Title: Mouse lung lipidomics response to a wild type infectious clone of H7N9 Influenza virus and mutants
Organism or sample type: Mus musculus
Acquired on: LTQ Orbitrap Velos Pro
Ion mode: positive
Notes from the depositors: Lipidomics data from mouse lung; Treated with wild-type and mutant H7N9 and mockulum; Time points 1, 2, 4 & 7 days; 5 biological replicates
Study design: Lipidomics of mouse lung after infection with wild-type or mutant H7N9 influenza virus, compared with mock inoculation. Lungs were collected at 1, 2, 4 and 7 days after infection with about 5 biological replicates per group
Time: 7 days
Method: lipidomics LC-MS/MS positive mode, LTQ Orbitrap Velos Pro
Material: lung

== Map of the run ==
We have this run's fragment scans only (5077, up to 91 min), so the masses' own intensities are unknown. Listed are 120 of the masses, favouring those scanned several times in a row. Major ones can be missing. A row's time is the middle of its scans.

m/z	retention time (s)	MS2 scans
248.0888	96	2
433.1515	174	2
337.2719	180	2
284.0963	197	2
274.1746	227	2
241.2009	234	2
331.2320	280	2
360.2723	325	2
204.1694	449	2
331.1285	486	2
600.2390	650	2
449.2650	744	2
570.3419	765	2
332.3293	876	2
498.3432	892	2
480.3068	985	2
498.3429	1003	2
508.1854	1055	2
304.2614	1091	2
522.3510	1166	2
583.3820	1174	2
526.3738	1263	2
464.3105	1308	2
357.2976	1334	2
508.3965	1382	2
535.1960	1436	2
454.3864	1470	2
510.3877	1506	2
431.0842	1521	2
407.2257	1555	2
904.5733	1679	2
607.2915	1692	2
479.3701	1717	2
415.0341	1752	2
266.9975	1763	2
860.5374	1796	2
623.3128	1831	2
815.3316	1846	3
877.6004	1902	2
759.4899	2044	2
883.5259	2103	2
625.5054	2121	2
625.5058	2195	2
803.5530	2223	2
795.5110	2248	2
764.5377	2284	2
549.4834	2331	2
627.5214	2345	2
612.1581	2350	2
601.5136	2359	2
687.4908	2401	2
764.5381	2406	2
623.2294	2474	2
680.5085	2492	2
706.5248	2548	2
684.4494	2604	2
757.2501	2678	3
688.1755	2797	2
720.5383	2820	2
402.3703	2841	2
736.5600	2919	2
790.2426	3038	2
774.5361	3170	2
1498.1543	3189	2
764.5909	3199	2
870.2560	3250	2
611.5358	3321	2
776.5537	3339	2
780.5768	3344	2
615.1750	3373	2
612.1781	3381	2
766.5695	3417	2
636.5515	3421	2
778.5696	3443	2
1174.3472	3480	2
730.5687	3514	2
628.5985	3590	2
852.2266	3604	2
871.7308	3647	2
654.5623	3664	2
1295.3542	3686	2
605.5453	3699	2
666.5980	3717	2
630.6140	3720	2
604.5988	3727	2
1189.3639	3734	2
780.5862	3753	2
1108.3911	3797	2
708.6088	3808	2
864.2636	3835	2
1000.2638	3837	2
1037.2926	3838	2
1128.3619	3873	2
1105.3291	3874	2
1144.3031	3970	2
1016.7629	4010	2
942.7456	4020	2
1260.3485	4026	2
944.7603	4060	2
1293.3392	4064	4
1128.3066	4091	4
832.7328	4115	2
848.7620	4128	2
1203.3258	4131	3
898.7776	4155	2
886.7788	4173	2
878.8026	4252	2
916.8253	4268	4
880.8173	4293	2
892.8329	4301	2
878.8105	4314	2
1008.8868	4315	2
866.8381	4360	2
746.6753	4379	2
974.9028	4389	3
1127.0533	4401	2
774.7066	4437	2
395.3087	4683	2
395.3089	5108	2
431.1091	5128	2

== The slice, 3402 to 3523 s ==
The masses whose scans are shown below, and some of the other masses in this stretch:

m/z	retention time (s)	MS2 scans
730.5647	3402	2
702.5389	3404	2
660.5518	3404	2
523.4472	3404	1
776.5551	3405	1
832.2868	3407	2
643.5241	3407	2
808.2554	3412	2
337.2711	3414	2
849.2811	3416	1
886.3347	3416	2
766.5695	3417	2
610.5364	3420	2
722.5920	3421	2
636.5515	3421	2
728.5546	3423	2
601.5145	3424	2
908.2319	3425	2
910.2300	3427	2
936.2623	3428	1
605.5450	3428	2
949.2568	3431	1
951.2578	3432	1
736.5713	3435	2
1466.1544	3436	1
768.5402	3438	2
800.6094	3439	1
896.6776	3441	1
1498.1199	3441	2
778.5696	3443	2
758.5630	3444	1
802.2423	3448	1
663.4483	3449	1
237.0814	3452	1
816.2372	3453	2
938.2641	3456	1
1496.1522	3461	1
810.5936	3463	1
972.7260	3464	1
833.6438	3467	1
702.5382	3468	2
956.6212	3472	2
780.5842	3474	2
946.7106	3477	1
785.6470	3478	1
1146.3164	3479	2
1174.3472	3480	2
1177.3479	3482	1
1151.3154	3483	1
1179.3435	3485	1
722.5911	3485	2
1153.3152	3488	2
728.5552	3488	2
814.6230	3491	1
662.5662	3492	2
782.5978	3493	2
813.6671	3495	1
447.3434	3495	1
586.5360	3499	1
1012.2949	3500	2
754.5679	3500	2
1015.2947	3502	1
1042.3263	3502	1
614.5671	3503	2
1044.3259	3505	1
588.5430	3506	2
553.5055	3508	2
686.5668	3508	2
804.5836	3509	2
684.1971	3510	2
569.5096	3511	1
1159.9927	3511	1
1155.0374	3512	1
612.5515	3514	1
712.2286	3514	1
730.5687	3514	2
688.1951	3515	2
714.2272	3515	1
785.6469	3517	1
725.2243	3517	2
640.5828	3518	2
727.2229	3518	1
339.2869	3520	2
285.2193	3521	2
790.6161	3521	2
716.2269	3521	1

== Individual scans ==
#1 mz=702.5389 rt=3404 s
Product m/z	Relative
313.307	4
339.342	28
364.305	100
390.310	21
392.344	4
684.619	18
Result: Ion formula probably C39H77NO7P+.

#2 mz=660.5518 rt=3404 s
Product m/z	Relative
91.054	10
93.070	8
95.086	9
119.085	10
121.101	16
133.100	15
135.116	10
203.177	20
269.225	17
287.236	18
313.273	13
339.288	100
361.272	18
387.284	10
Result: Level 3: DG 18:1_20:4 | C41H70O5 | [M+NH4]+.

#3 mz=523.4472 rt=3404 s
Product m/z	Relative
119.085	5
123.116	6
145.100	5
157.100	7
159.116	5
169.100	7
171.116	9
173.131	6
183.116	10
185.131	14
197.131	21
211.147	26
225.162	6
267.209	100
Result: Ion formula C36H59O2+; adduct and structure open. Confidence 0.96.

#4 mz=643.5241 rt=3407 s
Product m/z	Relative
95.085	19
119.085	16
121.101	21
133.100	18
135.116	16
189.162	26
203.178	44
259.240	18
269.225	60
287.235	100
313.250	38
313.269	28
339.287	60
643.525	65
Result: Comes out with scan 2, and together they fit one molecule, C41H70O5, as [M+NH4]+ there and [M+H]+ here. The ion is then C41H71O5+.

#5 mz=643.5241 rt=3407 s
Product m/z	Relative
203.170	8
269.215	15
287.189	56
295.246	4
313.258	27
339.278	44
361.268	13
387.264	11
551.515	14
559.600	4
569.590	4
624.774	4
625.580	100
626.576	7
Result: Appears at about the same time as scan 2, and the two masses fit one molecule, C41H70O5, as [M+NH4]+ there and [M+H]+ here. So this ion is probably C41H71O5+.

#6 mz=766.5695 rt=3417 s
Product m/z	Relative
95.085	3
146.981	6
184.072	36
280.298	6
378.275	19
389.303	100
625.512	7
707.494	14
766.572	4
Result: Ion formula C44H81NO7P+; adduct and structure open. Confidence 0.99.

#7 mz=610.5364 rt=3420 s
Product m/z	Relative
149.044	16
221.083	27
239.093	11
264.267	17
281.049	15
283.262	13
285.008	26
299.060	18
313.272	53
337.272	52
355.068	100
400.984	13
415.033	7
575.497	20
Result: Formula only (level 4): ion C37H72NO5+; adduct uncertain.

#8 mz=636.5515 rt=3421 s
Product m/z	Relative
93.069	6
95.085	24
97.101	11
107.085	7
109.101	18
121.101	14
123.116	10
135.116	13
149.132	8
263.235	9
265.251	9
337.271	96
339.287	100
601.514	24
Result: Fragments are those of a diacylglycerol. Mass fits DG 18:1_18:2, C39H70O5, as [M+NH4]+.

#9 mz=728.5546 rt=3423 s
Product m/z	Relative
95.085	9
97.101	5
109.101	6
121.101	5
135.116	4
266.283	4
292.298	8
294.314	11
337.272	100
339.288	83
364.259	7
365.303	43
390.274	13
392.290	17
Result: Likely formula C41H78NO7P ([M+H]+, ion C41H79NO7P+). Confidence 1.00.

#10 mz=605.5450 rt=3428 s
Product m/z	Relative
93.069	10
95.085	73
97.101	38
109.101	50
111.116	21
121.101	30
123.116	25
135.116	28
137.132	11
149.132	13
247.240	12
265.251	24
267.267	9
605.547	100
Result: Likely formula C39H74O5 ([M+H-H2O]+, ion C39H73O4+). Confidence 0.95. Class: Glycerolipids.

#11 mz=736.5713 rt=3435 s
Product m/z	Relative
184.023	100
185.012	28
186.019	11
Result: Candidate ion formulas, none certain: C40H84NO6P2+, score 0.17.

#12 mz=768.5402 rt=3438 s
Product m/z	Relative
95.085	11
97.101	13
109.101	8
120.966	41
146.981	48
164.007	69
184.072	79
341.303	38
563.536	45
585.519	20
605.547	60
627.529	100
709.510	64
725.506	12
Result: By mass alone: 109.101 C8H13+, 97.101 C7H13+, 95.085 C7H11+.

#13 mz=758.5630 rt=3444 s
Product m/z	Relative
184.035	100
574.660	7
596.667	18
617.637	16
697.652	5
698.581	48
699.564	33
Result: Candidate ion formulas, none certain: C42H81NO8P+, score 0.46.

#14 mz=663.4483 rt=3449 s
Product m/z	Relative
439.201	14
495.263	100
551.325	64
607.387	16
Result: Losses from the precursor: C4H8 to 607.387. Likely Tris(2,4-di-tert-butylphenyl)phosphate, CC(C)(C)c1ccc(OP(=O)(Oc2ccc(C(C)(C)C)cc2C(C)(C)C)Oc2ccc(C(C)(C)C)cc2C(C)(C)C)c(C(C)(C)C)c1 (C42H63O4P, [M+H]+). Confidence 0.80.
Chance of each structure for C42H63O4P [M+H]+:
- Tris(2,4-di-tert-butylphenyl)phosphate, CC(C)(C)c1ccc(OP(=O)(Oc2ccc(C(C)(C)C)cc2C(C)(C)C)Oc2ccc(C(C)(C)C)cc2C(C)(C)C)c(C(C)(C)C)c1: 80%
- tris(3,5-ditert-butylphenyl) phosphate, CC(C)(C)c1cc(OP(=O)(Oc2cc(C(C)(C)C)cc(C(C)(C)C)c2)Oc2cc(C(C)(C)C)cc(C(C)(C)C)c2)cc(C(C)(C)C)c1: 4%
- none of these: 16%

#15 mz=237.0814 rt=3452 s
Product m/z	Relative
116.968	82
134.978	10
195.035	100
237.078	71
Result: Reads as inorganic or metal-containing ion. Confidence 0.93.

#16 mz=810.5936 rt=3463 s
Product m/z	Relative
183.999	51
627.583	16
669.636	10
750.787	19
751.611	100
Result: Ion formula probably C46H85NO8P+. This scan alone may not settle the call.

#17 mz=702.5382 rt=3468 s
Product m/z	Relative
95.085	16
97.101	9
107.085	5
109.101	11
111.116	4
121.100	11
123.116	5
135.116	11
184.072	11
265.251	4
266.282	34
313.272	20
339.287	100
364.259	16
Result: Likely formula C39H76NO7P ([M+H]+, ion C39H77NO7P+). Confidence 0.96. Class: Glycerophospholipids.

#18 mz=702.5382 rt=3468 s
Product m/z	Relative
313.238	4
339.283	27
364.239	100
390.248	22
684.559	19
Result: Ion formula probably C39H77NO7P+. Confidence 0.78. Class: Glycerophospholipids. This scan alone may not settle the call.

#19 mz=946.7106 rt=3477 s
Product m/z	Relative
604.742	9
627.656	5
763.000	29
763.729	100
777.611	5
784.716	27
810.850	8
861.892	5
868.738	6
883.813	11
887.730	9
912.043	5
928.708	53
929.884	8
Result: Ion formula probably C52H100NO13+.

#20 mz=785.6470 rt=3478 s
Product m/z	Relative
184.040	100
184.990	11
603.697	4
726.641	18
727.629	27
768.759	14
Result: Ion formula probably C45H90N2O6P+. This scan alone may not settle the call.

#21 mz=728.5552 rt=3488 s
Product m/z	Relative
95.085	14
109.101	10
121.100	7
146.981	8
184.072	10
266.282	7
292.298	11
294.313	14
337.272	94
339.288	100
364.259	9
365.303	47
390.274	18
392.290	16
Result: Likely formula C41H78NO7P ([M+H]+, ion C41H79NO7P+). Confidence 1.00.

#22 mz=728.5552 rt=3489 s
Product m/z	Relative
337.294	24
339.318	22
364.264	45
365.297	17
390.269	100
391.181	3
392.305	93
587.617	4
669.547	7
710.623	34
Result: Ion formula probably C41H79NO7P+. This scan alone may not settle the call.

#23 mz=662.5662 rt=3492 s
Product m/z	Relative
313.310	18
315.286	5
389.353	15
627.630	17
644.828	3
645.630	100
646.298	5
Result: Ion formula C41H76NO5+; adduct and structure open. This scan alone may not settle the call. Much of the strong signal is not assigned to this ion.

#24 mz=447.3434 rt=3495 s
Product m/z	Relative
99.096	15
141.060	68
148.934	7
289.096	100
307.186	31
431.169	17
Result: Ion formula probably C28H47O4+. This scan alone may not settle the call. Much of the strong signal is not assigned to this ion.

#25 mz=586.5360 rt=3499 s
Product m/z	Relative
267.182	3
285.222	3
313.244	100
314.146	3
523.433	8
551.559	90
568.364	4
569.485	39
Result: Ion formula probably C35H72NO5+. This scan alone may not settle the call. Much of the strong signal is not assigned to this ion.

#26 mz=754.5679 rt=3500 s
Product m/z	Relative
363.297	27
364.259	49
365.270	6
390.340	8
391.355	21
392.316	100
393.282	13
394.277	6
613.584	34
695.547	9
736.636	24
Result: Ion formula C43H81NO7P+; adduct and structure open. This scan alone may not settle the call.

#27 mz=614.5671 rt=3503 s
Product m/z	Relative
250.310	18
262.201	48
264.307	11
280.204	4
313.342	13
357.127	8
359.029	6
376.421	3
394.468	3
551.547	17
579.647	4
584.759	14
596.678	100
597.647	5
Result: Ion formula probably C37H76NO5+. This scan alone may not settle the call. Much of the strong signal is not assigned to this ion.

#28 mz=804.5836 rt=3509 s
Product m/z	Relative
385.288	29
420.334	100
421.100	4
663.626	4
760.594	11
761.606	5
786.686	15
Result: Losses from the precursor: CO2 to 760.594. Ion formula C47H83NO7P+; adduct and structure open. This scan alone may not settle the call. Confidence 0.97.

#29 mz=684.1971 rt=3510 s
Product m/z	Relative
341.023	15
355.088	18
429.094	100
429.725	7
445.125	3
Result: Reads as siloxane background ion. This scan alone may not settle the call. Confidence 0.93.

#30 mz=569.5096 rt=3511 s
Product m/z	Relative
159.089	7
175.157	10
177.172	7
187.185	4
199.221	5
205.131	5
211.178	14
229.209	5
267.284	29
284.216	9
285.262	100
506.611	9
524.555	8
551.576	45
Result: Ion formula probably C35H69O5+. This scan alone may not settle the call. Much of the strong signal is not assigned to this ion.

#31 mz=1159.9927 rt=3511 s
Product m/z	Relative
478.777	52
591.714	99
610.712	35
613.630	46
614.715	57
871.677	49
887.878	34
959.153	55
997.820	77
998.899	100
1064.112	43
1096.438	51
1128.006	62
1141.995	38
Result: Ion formula probably C70H136NaO10+. Another ion of the same compound would help confirm this.

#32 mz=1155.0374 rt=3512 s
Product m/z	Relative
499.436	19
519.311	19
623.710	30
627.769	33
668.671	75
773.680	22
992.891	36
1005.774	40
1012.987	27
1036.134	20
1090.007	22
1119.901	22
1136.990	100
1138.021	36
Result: Ion formula probably C70H140NO10+. Another ion of the same compound would help confirm this.

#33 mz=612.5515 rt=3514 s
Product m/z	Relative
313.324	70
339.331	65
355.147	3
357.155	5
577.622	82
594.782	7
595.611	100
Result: Ion formula probably C37H74NO5+. This scan alone may not settle the call. Much of the strong signal is not assigned to this ion.

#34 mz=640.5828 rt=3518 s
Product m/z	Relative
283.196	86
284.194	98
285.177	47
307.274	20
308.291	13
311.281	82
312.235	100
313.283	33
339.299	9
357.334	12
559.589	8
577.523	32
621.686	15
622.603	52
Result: Ion formula probably C39H78NO5+.

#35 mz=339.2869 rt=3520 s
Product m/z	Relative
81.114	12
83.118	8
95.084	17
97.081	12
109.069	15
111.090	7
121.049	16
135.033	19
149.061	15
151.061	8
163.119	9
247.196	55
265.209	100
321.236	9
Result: Ion formula C21H39O3+; adduct and structure open. This scan alone may not settle the call. Much of the strong signal is not assigned to this ion.

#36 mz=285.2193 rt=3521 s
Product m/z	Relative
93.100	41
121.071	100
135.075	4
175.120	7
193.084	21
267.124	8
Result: Ion formula C20H29O+; adduct and structure open. This scan alone may not settle the call. Much of the strong signal is not assigned to this ion.

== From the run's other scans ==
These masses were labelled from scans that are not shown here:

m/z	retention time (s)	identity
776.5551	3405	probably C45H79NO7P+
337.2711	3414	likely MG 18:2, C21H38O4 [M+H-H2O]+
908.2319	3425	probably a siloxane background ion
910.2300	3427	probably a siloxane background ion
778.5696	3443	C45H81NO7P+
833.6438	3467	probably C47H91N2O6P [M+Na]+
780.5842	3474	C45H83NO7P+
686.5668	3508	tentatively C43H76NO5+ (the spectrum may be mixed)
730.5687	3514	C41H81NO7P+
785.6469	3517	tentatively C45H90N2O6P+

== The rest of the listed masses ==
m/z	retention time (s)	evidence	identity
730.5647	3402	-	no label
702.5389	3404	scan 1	tentatively C39H77NO7P+
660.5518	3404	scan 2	DG 18:1_20:4, C41H70O5 [M+NH4]+
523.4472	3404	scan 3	C36H59O2+
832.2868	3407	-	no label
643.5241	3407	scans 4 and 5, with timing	probably [M+H]+ of the molecule that gives 660.5518 (DG 18:1_20:4)
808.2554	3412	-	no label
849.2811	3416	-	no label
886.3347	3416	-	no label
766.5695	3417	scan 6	C44H81NO7P+
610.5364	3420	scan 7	C37H72NO5+
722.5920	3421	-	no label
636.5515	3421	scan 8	DG 18:1_18:2, C39H70O5 [M+NH4]+
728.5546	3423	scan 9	probably C41H78NO7P [M+H]+
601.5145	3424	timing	probably [M+H-H2O]+ of the molecule that gives 636.5515 (DG 18:1_18:2)
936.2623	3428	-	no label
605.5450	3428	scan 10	probably C39H74O5 [M+H-H2O]+
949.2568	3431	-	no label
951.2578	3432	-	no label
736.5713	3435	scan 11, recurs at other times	no label (perhaps background, or a peak's tail)
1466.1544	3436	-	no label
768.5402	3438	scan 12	no label
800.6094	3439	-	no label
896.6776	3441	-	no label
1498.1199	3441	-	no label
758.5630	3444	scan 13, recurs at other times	no label (perhaps background, or a peak's tail)
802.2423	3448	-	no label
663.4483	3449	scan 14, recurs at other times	likely Tris(2,4-di-tert-butylphenyl)phosphate, C42H63O4P [M+H]+, usually a lab contaminant (perhaps background, or a peak's tail)
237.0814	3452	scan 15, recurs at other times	probably an inorganic or metal-containing ion (perhaps background, or a peak's tail)
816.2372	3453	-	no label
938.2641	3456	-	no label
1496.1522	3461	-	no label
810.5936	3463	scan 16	tentatively C46H85NO8P+
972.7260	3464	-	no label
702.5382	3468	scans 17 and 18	probably C39H76NO7P [M+H]+
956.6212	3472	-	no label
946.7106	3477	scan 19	tentatively C52H100NO13+
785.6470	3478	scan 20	tentatively C45H90N2O6P+
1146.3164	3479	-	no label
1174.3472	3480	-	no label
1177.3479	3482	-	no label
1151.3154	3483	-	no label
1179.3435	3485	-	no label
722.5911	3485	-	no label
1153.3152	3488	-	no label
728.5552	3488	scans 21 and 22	probably C41H78NO7P [M+H]+
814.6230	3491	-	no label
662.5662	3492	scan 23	probably C41H76NO5+ (the spectrum may be mixed)
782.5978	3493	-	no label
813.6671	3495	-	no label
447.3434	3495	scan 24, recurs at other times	tentatively C28H47O4+ (the spectrum may be mixed) (perhaps background, or a peak's tail)
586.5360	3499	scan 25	tentatively C35H72NO5+ (the spectrum may be mixed)
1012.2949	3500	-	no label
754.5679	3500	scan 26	probably C43H81NO7P+
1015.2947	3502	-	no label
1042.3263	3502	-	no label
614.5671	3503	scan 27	tentatively C37H76NO5+ (the spectrum may be mixed)
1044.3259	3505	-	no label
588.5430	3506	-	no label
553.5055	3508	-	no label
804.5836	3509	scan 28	probably C47H83NO7P+
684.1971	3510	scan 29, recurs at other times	probably a siloxane background ion (perhaps background, or a peak's tail)
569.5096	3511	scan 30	tentatively C35H69O5+ (the spectrum may be mixed)
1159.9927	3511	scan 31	tentatively C70H136NaO10+
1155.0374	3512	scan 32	tentatively C70H140NO10+
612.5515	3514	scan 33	tentatively C37H74NO5+ (the spectrum may be mixed)
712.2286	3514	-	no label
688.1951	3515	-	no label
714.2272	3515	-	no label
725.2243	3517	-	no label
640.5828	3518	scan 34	tentatively C39H78NO5+
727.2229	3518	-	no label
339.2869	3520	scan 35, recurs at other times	probably C21H39O3+ (the spectrum may be mixed) (perhaps background, or a peak's tail)
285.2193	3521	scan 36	probably C20H29O+ (the spectrum may be mixed)
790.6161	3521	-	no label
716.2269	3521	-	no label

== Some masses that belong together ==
- At 3404 s, 2 masses probably come from one molecule, DG 18:1_20:4 (C41H70O5): 660.5518 [M+NH4]+ and 643.5241 [M+H]+.
- At 3421 s, 2 masses probably come from one molecule, DG 18:1_18:2 (C39H70O5): 636.5515 [M+NH4]+ and 601.5145 [M+H-H2O]+.